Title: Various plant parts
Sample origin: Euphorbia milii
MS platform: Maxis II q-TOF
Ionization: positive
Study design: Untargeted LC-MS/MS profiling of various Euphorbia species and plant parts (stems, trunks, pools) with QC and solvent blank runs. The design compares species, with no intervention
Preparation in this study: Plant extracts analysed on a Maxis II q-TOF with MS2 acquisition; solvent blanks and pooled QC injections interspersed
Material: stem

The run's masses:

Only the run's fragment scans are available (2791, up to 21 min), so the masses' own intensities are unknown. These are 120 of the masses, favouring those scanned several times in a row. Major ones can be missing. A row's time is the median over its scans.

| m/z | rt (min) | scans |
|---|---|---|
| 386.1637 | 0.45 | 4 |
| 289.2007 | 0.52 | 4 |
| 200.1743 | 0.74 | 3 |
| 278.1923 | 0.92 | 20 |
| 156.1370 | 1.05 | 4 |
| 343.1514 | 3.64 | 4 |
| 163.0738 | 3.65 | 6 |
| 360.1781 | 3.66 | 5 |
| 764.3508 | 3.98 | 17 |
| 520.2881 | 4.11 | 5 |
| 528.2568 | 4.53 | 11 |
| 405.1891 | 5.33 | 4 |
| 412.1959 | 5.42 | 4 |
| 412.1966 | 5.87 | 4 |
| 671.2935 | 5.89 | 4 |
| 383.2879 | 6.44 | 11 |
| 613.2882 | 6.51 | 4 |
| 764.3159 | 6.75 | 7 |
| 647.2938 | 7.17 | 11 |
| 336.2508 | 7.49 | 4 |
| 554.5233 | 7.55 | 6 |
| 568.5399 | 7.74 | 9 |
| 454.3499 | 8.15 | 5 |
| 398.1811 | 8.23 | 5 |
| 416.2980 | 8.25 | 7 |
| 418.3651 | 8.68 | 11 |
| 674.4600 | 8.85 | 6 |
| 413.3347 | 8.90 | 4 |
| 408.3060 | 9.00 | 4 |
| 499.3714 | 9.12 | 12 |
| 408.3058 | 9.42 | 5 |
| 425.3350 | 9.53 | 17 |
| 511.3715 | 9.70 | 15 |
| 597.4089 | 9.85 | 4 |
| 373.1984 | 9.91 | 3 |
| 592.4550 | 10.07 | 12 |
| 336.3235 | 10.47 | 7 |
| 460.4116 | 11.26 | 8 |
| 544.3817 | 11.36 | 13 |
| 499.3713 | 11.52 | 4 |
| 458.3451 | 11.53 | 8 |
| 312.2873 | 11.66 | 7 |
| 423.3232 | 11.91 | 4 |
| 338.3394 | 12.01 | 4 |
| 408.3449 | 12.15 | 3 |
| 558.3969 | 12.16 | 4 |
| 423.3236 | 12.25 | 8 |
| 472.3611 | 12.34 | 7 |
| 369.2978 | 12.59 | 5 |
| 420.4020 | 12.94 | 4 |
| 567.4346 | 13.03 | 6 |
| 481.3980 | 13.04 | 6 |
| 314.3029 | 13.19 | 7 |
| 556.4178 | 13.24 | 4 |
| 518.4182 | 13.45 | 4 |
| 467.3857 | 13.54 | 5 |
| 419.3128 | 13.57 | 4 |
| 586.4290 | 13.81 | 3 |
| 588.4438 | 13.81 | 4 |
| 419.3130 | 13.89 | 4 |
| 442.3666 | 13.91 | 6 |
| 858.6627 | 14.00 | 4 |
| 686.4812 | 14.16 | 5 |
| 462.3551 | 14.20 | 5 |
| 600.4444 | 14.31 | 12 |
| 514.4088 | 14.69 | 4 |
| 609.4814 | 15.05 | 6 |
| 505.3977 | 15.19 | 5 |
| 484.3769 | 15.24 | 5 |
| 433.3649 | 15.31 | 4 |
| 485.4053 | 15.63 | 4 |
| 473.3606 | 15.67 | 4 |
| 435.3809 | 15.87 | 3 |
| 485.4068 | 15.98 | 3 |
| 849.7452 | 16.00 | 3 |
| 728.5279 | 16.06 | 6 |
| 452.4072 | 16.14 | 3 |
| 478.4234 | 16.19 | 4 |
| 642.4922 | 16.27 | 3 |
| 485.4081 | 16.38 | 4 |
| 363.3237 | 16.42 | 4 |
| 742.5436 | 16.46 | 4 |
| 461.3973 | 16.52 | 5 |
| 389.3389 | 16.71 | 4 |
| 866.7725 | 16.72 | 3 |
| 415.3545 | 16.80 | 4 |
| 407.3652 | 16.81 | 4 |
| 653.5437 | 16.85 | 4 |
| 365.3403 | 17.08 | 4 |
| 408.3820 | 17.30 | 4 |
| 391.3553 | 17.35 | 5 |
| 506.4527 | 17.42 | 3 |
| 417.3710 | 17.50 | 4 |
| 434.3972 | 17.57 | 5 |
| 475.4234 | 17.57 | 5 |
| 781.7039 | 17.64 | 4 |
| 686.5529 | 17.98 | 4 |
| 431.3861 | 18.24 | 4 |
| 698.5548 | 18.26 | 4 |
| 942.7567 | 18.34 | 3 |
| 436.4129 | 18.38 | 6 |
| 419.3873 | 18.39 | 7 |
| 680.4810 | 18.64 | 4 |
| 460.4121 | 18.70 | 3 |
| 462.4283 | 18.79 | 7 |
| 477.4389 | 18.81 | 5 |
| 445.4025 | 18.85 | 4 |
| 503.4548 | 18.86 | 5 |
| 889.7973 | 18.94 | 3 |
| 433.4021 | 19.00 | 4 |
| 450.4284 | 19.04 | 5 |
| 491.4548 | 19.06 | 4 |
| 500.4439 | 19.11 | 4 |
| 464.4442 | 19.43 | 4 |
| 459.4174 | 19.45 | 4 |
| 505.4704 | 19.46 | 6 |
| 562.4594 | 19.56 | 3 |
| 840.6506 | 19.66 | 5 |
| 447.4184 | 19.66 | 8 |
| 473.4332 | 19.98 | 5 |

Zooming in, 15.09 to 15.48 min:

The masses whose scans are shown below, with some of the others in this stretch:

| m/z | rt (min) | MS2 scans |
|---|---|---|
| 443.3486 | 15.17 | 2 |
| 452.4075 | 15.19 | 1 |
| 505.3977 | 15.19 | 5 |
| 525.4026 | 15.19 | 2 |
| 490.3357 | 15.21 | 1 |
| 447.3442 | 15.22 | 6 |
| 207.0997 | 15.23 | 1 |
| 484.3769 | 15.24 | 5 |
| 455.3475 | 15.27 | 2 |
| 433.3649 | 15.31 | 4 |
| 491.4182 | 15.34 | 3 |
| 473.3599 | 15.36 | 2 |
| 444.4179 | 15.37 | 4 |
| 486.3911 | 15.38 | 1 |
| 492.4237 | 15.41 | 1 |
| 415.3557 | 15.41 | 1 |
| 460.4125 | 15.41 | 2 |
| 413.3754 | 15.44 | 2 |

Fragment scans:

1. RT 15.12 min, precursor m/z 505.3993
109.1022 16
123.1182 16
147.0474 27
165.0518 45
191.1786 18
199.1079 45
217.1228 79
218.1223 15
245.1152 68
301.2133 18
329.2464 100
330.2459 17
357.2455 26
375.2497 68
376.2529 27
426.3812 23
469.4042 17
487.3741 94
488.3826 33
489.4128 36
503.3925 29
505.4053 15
Ion formula probably C30H53N2O4+. This ion alone may not settle the call. (p = 0.60).
Assigned peaks: 375.2497 C23H35O4+; 330.2459 C21H32NO2+; 245.1152 C15H17O3+; 217.1228 C14H17O2+; 199.1079 C9H15N2O3+; 191.1786 C14H23+; 123.1182 C9H15+; 109.1022 C8H13+

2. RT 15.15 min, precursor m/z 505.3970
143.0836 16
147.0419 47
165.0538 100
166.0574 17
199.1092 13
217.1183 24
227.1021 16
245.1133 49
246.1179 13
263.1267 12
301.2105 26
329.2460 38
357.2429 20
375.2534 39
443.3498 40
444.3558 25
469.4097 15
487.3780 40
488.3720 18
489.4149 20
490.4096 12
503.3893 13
Losses from the precursor: NH3 to 488.3720.

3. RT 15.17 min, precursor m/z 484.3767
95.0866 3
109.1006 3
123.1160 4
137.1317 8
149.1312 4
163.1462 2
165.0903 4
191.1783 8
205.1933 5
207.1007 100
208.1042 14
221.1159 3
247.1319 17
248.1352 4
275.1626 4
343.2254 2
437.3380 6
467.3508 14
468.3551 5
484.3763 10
[M+NH4]+ of C31H46O3; a weak lead is CC(=O)Oc1c(C)c(C)c2c(c1C)CCC(C)(CCC=C(C)CCC=C(C)CCC=C(C)C)O2 or something close to it. (p = 0.52). Class: Prenol lipids.
Possible structures for C31H46O3 [M+NH4]+ (probability): CC(=O)Oc1c(C)c(C)c2c(c1C)CCC(C)(CCC=C(C)CCC=C(C)CCC=C(C)C)O2 0.37; CC(=O)Oc1c(C)c(C)c(O)c(CC=C(C)CCC=C(C)CCC=C(C)CCC=C(C)C)c1C 0.05; CC(C)=CCCC(C)=CCCC(C)=CCCC1(C)CCc2cc(OC(=O)C(C)C)cc(C)c2O1 0.03; something else 0.55
Assigned peaks: 484.3763 C31H50NO3+ precursor; 467.3508 C31H47O3+ loss of NH3; 437.3380 C30H45O2+ loss of CH5NO; 275.1626 C17H23O3+; 247.1319 C15H19O3+; 207.1007 C12H15O3+; 205.1933 C15H25+; 191.1783 C14H23+; 165.0903 C10H13O2+; 137.1317 C10H17+

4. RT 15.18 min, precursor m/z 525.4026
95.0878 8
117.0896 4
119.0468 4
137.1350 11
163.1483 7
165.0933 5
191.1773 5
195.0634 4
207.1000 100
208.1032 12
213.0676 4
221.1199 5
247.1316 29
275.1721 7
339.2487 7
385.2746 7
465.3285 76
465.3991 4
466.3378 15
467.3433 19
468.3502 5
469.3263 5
Composition C33H53N2O3+; not identified further. This ion alone may not settle the call. (p = 0.96).
Assigned peaks: 468.3502 C30H46NO3+ loss of C3H7N; 385.2746 C25H37O3+; 275.1721 C16H23N2O2+; 247.1316 C15H19O3+; 207.1000 C12H15O3+; 163.1483 C12H19+; 119.0468 C3H7N2O3+; 117.0896 C6H13O2+

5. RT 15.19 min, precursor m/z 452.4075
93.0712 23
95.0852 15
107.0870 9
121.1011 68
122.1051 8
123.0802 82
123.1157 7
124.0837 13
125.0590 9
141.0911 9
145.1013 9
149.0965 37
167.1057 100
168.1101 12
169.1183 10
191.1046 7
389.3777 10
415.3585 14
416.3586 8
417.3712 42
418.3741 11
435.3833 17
Formula candidates: C28H54NO3+ 0.79. If C28H54NO3+: fragments: 435.3833 C28H51O3+, 417.3712 C28H49O2+, 389.3777 C27H49O+, 191.1046 C12H15O2+, 167.1057 C10H15O2+, 149.0965 C10H13O+, 145.1013 C11H13+, 141.0911 C8H13O2+, 125.0590 C7H9O2+, 123.1157 C9H15+, 123.0802 C8H11O+, 121.1011 C9H13+, 107.0870 C8H11+, 95.0852 C7H11+, 93.0712 C7H9+. Losses from the precursor: NH3 to 435.3833, H2O + NH3 to 417.3712.

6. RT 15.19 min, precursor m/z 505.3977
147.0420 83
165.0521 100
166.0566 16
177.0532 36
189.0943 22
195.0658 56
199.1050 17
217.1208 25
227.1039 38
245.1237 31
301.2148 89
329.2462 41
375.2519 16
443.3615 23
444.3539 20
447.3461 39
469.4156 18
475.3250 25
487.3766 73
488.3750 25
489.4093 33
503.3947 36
No annotation.

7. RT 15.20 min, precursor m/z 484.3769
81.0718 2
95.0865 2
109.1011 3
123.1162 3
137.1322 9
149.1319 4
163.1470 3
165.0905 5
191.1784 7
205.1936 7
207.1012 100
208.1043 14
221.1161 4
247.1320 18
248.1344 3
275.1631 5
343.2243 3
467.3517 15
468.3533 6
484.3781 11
[M+NH4]+ of C31H46O3; a weak lead is CC(=O)Oc1c(C)c(C)c2c(c1C)CCC(C)(CCC=C(C)CCC=C(C)CCC=C(C)C)O2 or something close to it. (p = 0.52).
Possible structures for C31H46O3 [M+NH4]+ (probability): CC(=O)Oc1c(C)c(C)c2c(c1C)CCC(C)(CCC=C(C)CCC=C(C)CCC=C(C)C)O2 0.37; CC(=O)Oc1c(C)c(C)c(O)c(CC=C(C)CCC=C(C)CCC=C(C)CCC=C(C)C)c1C 0.05; CC(C)=CCCC(C)=CCCC(C)=CCCC1(C)CCc2cc(OC(=O)C(C)C)cc(C)c2O1 0.03; something else 0.55
Assigned peaks: 484.3781 C31H50NO3+ precursor; 467.3517 C31H47O3+ loss of NH3; 275.1631 C17H23O3+; 247.1320 C15H19O3+; 207.1012 C12H15O3+; 205.1936 C15H25+; 191.1784 C14H23+; 165.0905 C10H13O2+; 149.1319 C11H17+; 137.1322 C10H17+

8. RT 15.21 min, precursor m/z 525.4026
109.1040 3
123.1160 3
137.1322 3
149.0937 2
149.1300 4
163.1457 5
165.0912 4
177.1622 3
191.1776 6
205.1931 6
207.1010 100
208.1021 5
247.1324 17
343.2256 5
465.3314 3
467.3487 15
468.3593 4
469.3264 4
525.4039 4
Composition C33H53N2O3+; not identified further. This ion alone may not settle the call. (p = 0.95).
Assigned peaks: 525.4039 C33H53N2O3+ precursor; 467.3487 C31H47O3+ loss of C2H6N2; 343.2256 C22H31O3+; 247.1324 C15H19O3+; 207.1010 C12H15O3+; 191.1776 C14H23+; 165.0912 C10H13O2+; 163.1457 C7H19N2O2+

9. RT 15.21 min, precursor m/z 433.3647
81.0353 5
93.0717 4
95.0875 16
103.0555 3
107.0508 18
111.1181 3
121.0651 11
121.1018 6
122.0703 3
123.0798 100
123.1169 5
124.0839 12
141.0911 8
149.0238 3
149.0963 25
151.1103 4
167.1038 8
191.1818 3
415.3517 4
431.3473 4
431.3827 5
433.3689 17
Ion formula probably C28H49O3+. A better scan would help confirm this. (p = 0.55).
Possible structures for C28H48O3 [M+H]+ (probability): gamma-tocopherylquinone, CC1=C(C)C(=O)C(CCC(C)(O)CCCC(C)CCCC(C)CCCC(C)C)=CC1=O 0.10; beta-Tocopheryl quinone, CC1=CC(=O)C(C)=C(CCC(C)(O)CCCC(C)CCCC(C)CCCC(C)C)C1=O 0.04; something else 0.86
Assigned peaks: 433.3689 C28H49O3+ precursor; 415.3517 C28H47O2+ loss of H2O; 151.1103 C10H15O+; 149.0963 C10H13O+; 141.0911 C8H13O2+; 123.1169 C9H15+; 123.0798 C8H11O+; 121.1018 C9H13+; 121.0651 C8H9O+; 107.0508 C7H7O+

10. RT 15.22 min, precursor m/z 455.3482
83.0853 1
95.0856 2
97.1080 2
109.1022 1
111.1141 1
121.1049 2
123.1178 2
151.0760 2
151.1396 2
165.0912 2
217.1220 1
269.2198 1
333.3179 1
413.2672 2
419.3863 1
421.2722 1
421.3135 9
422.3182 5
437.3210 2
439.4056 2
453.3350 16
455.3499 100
Ion formula probably C30H47O3+. A better scan would help confirm this.

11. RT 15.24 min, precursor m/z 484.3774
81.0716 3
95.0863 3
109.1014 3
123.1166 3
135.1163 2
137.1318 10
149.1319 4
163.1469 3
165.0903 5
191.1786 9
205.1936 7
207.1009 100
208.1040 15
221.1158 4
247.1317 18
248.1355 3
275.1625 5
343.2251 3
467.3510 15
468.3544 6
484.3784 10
[M+NH4]+ of C31H46O3; a weak lead is CC(=O)Oc1c(C)c(C)c2c(c1C)CCC(C)(CCC=C(C)CCC=C(C)CCC=C(C)C)O2 or something close to it. (p = 0.52).
Possible structures for C31H46O3 [M+NH4]+ (probability): CC(=O)Oc1c(C)c(C)c2c(c1C)CCC(C)(CCC=C(C)CCC=C(C)CCC=C(C)C)O2 0.37; CC(=O)Oc1c(C)c(C)c(O)c(CC=C(C)CCC=C(C)CCC=C(C)CCC=C(C)C)c1C 0.05; CC(C)=CCCC(C)=CCCC(C)=CCCC1(C)CCc2cc(OC(=O)C(C)C)cc(C)c2O1 0.03; something else 0.55
Assigned peaks: 484.3784 C31H50NO3+ precursor; 467.3510 C31H47O3+ loss of NH3; 275.1625 C17H23O3+; 247.1317 C15H19O3+; 207.1009 C12H15O3+; 205.1936 C15H25+; 191.1786 C14H23+; 165.0903 C10H13O2+; 149.1319 C11H17+; 137.1318 C10H17+

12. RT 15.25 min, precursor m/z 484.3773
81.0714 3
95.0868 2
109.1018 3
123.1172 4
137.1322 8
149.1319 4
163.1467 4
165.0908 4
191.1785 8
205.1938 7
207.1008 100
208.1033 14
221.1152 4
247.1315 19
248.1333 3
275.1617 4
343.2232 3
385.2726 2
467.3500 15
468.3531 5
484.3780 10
[M+NH4]+ of C31H46O3; a weak lead is CC(=O)Oc1c(C)c(C)c2c(c1C)CCC(C)(CCC=C(C)CCC=C(C)CCC=C(C)C)O2 or something close to it. (p = 0.52).
Possible structures for C31H46O3 [M+NH4]+ (probability): CC(=O)Oc1c(C)c(C)c2c(c1C)CCC(C)(CCC=C(C)CCC=C(C)CCC=C(C)C)O2 0.37; CC(=O)Oc1c(C)c(C)c(O)c(CC=C(C)CCC=C(C)CCC=C(C)CCC=C(C)C)c1C 0.05; CC(C)=CCCC(C)=CCCC(C)=CCCC1(C)CCc2cc(OC(=O)C(C)C)cc(C)c2O1 0.03; something else 0.55
Assigned peaks: 484.3780 C31H50NO3+ precursor; 467.3500 C31H47O3+ loss of NH3; 275.1617 C17H23O3+; 247.1315 C15H19O3+; 221.1152 C13H17O3+; 207.1008 C12H15O3+; 205.1938 C15H25+; 191.1785 C14H23+; 165.0908 C10H13O2+; 149.1319 C11H17+; 137.1322 C10H17+

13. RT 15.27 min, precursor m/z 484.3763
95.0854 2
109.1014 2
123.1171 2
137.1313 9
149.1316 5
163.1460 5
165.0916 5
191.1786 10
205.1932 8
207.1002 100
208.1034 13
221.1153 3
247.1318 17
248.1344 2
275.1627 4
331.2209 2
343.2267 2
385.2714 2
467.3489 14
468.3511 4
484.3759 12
[M+NH4]+ of C31H46O3; a weak lead is CC(=O)Oc1c(C)c(C)c2c(c1C)CCC(C)(CCC=C(C)CCC=C(C)CCC=C(C)C)O2 or something close to it. (p = 0.52).
Possible structures for C31H46O3 [M+NH4]+ (probability): CC(=O)Oc1c(C)c(C)c2c(c1C)CCC(C)(CCC=C(C)CCC=C(C)CCC=C(C)C)O2 0.37; CC(=O)Oc1c(C)c(C)c(O)c(CC=C(C)CCC=C(C)CCC=C(C)CCC=C(C)C)c1C 0.05; CC(C)=CCCC(C)=CCCC(C)=CCCC1(C)CCc2cc(OC(=O)C(C)C)cc(C)c2O1 0.03; something else 0.55
Assigned peaks: 484.3759 C31H50NO3+ precursor; 467.3489 C31H47O3+ loss of NH3; 275.1627 C17H23O3+; 247.1318 C15H19O3+; 207.1002 C12H15O3+; 205.1932 C15H25+; 191.1786 C14H23+; 165.0916 C10H13O2+; 163.1460 C12H19+; 149.1316 C11H17+; 137.1313 C10H17+

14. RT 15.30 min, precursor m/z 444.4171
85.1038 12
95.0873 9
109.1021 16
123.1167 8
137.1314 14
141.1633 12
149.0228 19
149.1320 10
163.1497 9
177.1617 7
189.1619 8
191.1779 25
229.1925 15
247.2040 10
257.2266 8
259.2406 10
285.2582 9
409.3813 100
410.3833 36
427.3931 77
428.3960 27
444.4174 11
Likely formula C30H50O ([M+NH4]+, ion C30H54NO+). (p = 0.86).
Assigned peaks: 444.4174 C30H54NO+ precursor; 427.3931 C30H51O+ loss of NH3; 409.3813 C30H49+ loss of H2O + NH3; 285.2582 C21H33+; 259.2406 C19H31+; 257.2266 C19H29+; 247.2040 C17H27O+; 229.1925 C17H25+; 191.1779 C14H23+; 189.1619 C14H21+; 177.1617 C13H21+; 163.1497 C12H19+; 149.1320 C11H17+; 141.1633 C10H21+; 137.1314 C10H17+; 123.1167 C9H15+; 109.1021 C8H13+

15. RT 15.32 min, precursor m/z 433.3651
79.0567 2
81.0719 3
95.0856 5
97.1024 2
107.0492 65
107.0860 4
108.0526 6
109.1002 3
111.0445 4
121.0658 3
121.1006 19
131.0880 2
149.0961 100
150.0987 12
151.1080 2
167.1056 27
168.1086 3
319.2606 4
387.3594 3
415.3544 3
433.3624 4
Ion formula probably C28H49O3+. (p = 0.63).
Assigned peaks: 433.3624 C28H49O3+ precursor; 167.1056 C10H15O2+; 149.0961 C10H13O+; 121.1006 C9H13+; 111.0445 C6H7O2+; 107.0492 C7H7O+; 95.0856 C7H11+

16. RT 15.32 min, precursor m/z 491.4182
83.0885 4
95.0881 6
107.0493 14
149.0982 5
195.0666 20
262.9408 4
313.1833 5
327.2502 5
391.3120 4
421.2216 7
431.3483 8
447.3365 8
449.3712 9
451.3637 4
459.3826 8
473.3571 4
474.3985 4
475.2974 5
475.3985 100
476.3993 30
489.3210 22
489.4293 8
Formula candidates: C30H55N2O3+ 0.08.

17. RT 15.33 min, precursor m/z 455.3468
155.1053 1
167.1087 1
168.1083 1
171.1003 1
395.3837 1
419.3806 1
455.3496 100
Ion formula probably C30H47O3+. A better scan would help confirm this.

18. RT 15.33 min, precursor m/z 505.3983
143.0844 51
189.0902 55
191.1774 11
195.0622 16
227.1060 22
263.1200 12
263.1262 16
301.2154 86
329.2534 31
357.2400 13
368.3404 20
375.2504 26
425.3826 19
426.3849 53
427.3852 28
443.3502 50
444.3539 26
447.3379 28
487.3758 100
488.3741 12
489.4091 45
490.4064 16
Losses from the precursor: NH3 to 488.3741.

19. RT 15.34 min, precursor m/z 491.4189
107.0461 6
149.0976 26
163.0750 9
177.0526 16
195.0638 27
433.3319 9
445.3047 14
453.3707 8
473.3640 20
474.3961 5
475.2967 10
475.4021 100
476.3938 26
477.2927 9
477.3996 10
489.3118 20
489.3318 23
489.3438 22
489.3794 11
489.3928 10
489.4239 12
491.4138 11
Formula candidates: C30H55N2O3+ 0.31.

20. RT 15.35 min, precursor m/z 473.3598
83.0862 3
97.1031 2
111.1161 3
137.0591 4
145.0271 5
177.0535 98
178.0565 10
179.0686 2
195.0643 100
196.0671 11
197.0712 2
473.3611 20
Ion formula probably C30H49O4+. (p = 0.83).
Assigned peaks: 473.3611 C30H49O4+ precursor; 195.0643 C10H11O4+; 177.0535 C10H9O3+; 145.0271 C9H5O2+

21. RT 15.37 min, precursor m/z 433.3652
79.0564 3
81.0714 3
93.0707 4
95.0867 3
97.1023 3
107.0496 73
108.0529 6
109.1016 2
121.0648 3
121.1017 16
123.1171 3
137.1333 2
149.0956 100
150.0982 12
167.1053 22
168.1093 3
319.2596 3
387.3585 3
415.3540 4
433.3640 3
Ion formula probably C28H49O3+. (p = 0.63).
Assigned peaks: 433.3640 C28H49O3+ precursor; 415.3540 C28H47O2+ loss of H2O; 167.1053 C10H15O2+; 149.0956 C10H13O+; 121.1017 C9H13+; 107.0496 C7H7O+

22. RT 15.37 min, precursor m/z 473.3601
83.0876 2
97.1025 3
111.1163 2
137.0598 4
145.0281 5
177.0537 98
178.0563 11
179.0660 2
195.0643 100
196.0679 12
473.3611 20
Ion formula probably C30H49O4+. (p = 0.83).
Assigned peaks: 473.3611 C30H49O4+ precursor; 195.0643 C10H11O4+; 177.0537 C10H9O3+; 145.0281 C9H5O2+

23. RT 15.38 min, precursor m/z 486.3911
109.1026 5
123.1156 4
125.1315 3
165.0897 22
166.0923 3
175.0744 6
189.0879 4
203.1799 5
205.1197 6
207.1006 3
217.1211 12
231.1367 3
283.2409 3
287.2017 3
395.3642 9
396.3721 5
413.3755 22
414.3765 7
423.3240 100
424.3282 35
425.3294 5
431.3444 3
Ion formula probably C31H52NO3+. A better scan would help confirm this. (p = 0.62).
Assigned peaks: 423.3240 C29H43O2+; 413.3755 C29H49O+ loss of C2H3NO2; 395.3642 C29H47+ loss of C2H5NO3; 217.1211 C14H17O2+; 205.1197 C13H17O2+; 203.1799 C15H23+; 175.0744 C11H11O2+; 165.0897 C10H13O2+; 123.1156 C9H15+; 109.1026 C8H13+

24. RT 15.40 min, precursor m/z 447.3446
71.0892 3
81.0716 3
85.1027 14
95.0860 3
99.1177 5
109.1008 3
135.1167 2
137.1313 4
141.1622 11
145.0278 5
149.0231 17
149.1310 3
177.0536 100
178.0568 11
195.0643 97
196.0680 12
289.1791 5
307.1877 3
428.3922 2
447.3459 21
Likely formula C28H46O4 ([M+H]+, ion C28H47O4+). (p = 0.84).
Possible structures for C28H46O4 [M+H]+ (probability): octadecyl (E)-3-(4-hydroxy-3-methoxyphenyl)prop-2-enoate, CCCCCCCCCCCCCCCCCCOC(=O)C=Cc1ccc(O)c(OC)c1 0.14; COc1cc(C=CC(=O)OCCCCCCCCCCCCCCCC(C)C)ccc1O 0.08; something else 0.78
Assigned peaks: 447.3459 C28H47O4+ precursor; 289.1791 C18H25O3+; 195.0643 C10H11O4+; 177.0536 C10H9O3+; 149.0231 C8H5O3+; 145.0278 C9H5O2+; 141.1622 C10H21+; 99.1177 C7H15+; 85.1027 C6H13+

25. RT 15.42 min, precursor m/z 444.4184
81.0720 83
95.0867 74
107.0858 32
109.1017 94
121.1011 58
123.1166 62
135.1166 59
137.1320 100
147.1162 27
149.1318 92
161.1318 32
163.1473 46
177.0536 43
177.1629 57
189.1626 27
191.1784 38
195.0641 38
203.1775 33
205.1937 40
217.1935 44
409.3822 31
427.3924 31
Likely formula C30H50O ([M+NH4]+, ion C30H54NO+). (p = 0.93).
Possible structures (probability): 2,3-Oxidosqualene, CC(C)=CCCC(C)=CCCC(C)=CCCC=C(C)CCC=C(C)CCC1OC1(C)C as [M+NH4]+ 0.18; C=CC(C)(O)CCC=C(C)CCC=C(C)CCC=C(C)CCC=C(C)CCC=C(C)C as [M+NH4]+ 0.04; 12-hydroxysqualene, CC(C)=CCCC(C)=CCCC(C)=CCC(O)C=C(C)CCC=C(C)CCC=C(C)C as [M+NH4]+ 0.03; CC(C)=CCCC(C)(O)C1CCC2(C)C1CCC1C3(C)CCC(N)C(C)(C)C3CCC12C as [M+H]+ 0.03; something else 0.72
Assigned peaks: 427.3924 C30H51O+ loss of NH3; 409.3822 C30H49+ loss of H2O + NH3; 217.1935 C16H25+; 205.1937 C15H25+; 203.1775 C15H23+; 191.1784 C14H23+; 189.1626 C14H21+; 177.1629 C13H21+; 163.1473 C12H19+; 161.1318 C12H17+; 149.1318 C11H17+; 147.1162 C11H15+; 137.1320 C10H17+; 135.1166 C10H15+; 123.1166 C9H15+; 121.1011 C9H13+; 109.1017 C8H13+; 107.0858 C8H11+; 95.0867 C7H11+

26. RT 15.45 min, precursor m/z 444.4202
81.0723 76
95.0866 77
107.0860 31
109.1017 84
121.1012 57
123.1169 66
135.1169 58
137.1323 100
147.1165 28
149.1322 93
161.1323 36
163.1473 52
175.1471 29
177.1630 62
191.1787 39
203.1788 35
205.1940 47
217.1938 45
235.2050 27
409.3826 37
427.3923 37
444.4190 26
Composition C30H54NO+; not identified further. (p = 1.00).
Assigned peaks: 444.4190 C30H54NO+ precursor; 427.3923 C30H51O+ loss of NH3; 409.3826 C30H49+ loss of H2O + NH3; 235.2050 C16H27O+; 217.1938 C16H25+; 205.1940 C15H25+; 203.1788 C15H23+; 191.1787 C14H23+; 177.1630 C13H21+; 175.1471 C13H19+; 163.1473 C12H19+; 161.1323 C12H17+; 149.1322 C11H17+; 147.1165 C11H15+; 137.1323 C10H17+; 135.1169 C10H15+; 123.1169 C9H15+; 121.1012 C9H13+; 109.1017 C8H13+; 107.0860 C8H11+; 95.0866 C7H11+

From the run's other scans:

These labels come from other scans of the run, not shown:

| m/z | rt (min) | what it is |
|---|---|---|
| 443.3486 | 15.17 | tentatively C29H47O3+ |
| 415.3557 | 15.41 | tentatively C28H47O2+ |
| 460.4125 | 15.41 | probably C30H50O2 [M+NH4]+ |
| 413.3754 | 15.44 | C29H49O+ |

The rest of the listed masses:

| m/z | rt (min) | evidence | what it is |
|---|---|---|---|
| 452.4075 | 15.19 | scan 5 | unknown |
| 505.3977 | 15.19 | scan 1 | tentatively C30H53N2O4+ |
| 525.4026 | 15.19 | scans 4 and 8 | probably C33H53N2O3+ |
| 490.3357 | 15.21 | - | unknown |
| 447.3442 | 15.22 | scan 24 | probably C28H46O4 [M+H]+ |
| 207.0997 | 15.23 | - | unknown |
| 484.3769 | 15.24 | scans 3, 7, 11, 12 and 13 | tentatively CC(=O)Oc1c(C)c(C)c2c(c1C)CCC(C)(CCC=C(C)CCC=C(C)CCC=C(C)C)O2 or an isomer, C31H46O3 [M+NH4]+ |
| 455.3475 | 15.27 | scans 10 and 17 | tentatively C30H47O3+ |
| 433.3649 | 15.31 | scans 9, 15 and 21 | tentatively C28H49O3+ |
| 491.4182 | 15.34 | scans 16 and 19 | unknown |
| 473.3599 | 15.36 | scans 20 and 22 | tentatively C30H49O4+ |
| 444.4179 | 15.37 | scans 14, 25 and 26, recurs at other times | probably C30H50O [M+NH4]+ (perhaps background, or a peak's tail) |
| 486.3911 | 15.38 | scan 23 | tentatively C31H52NO3+ |
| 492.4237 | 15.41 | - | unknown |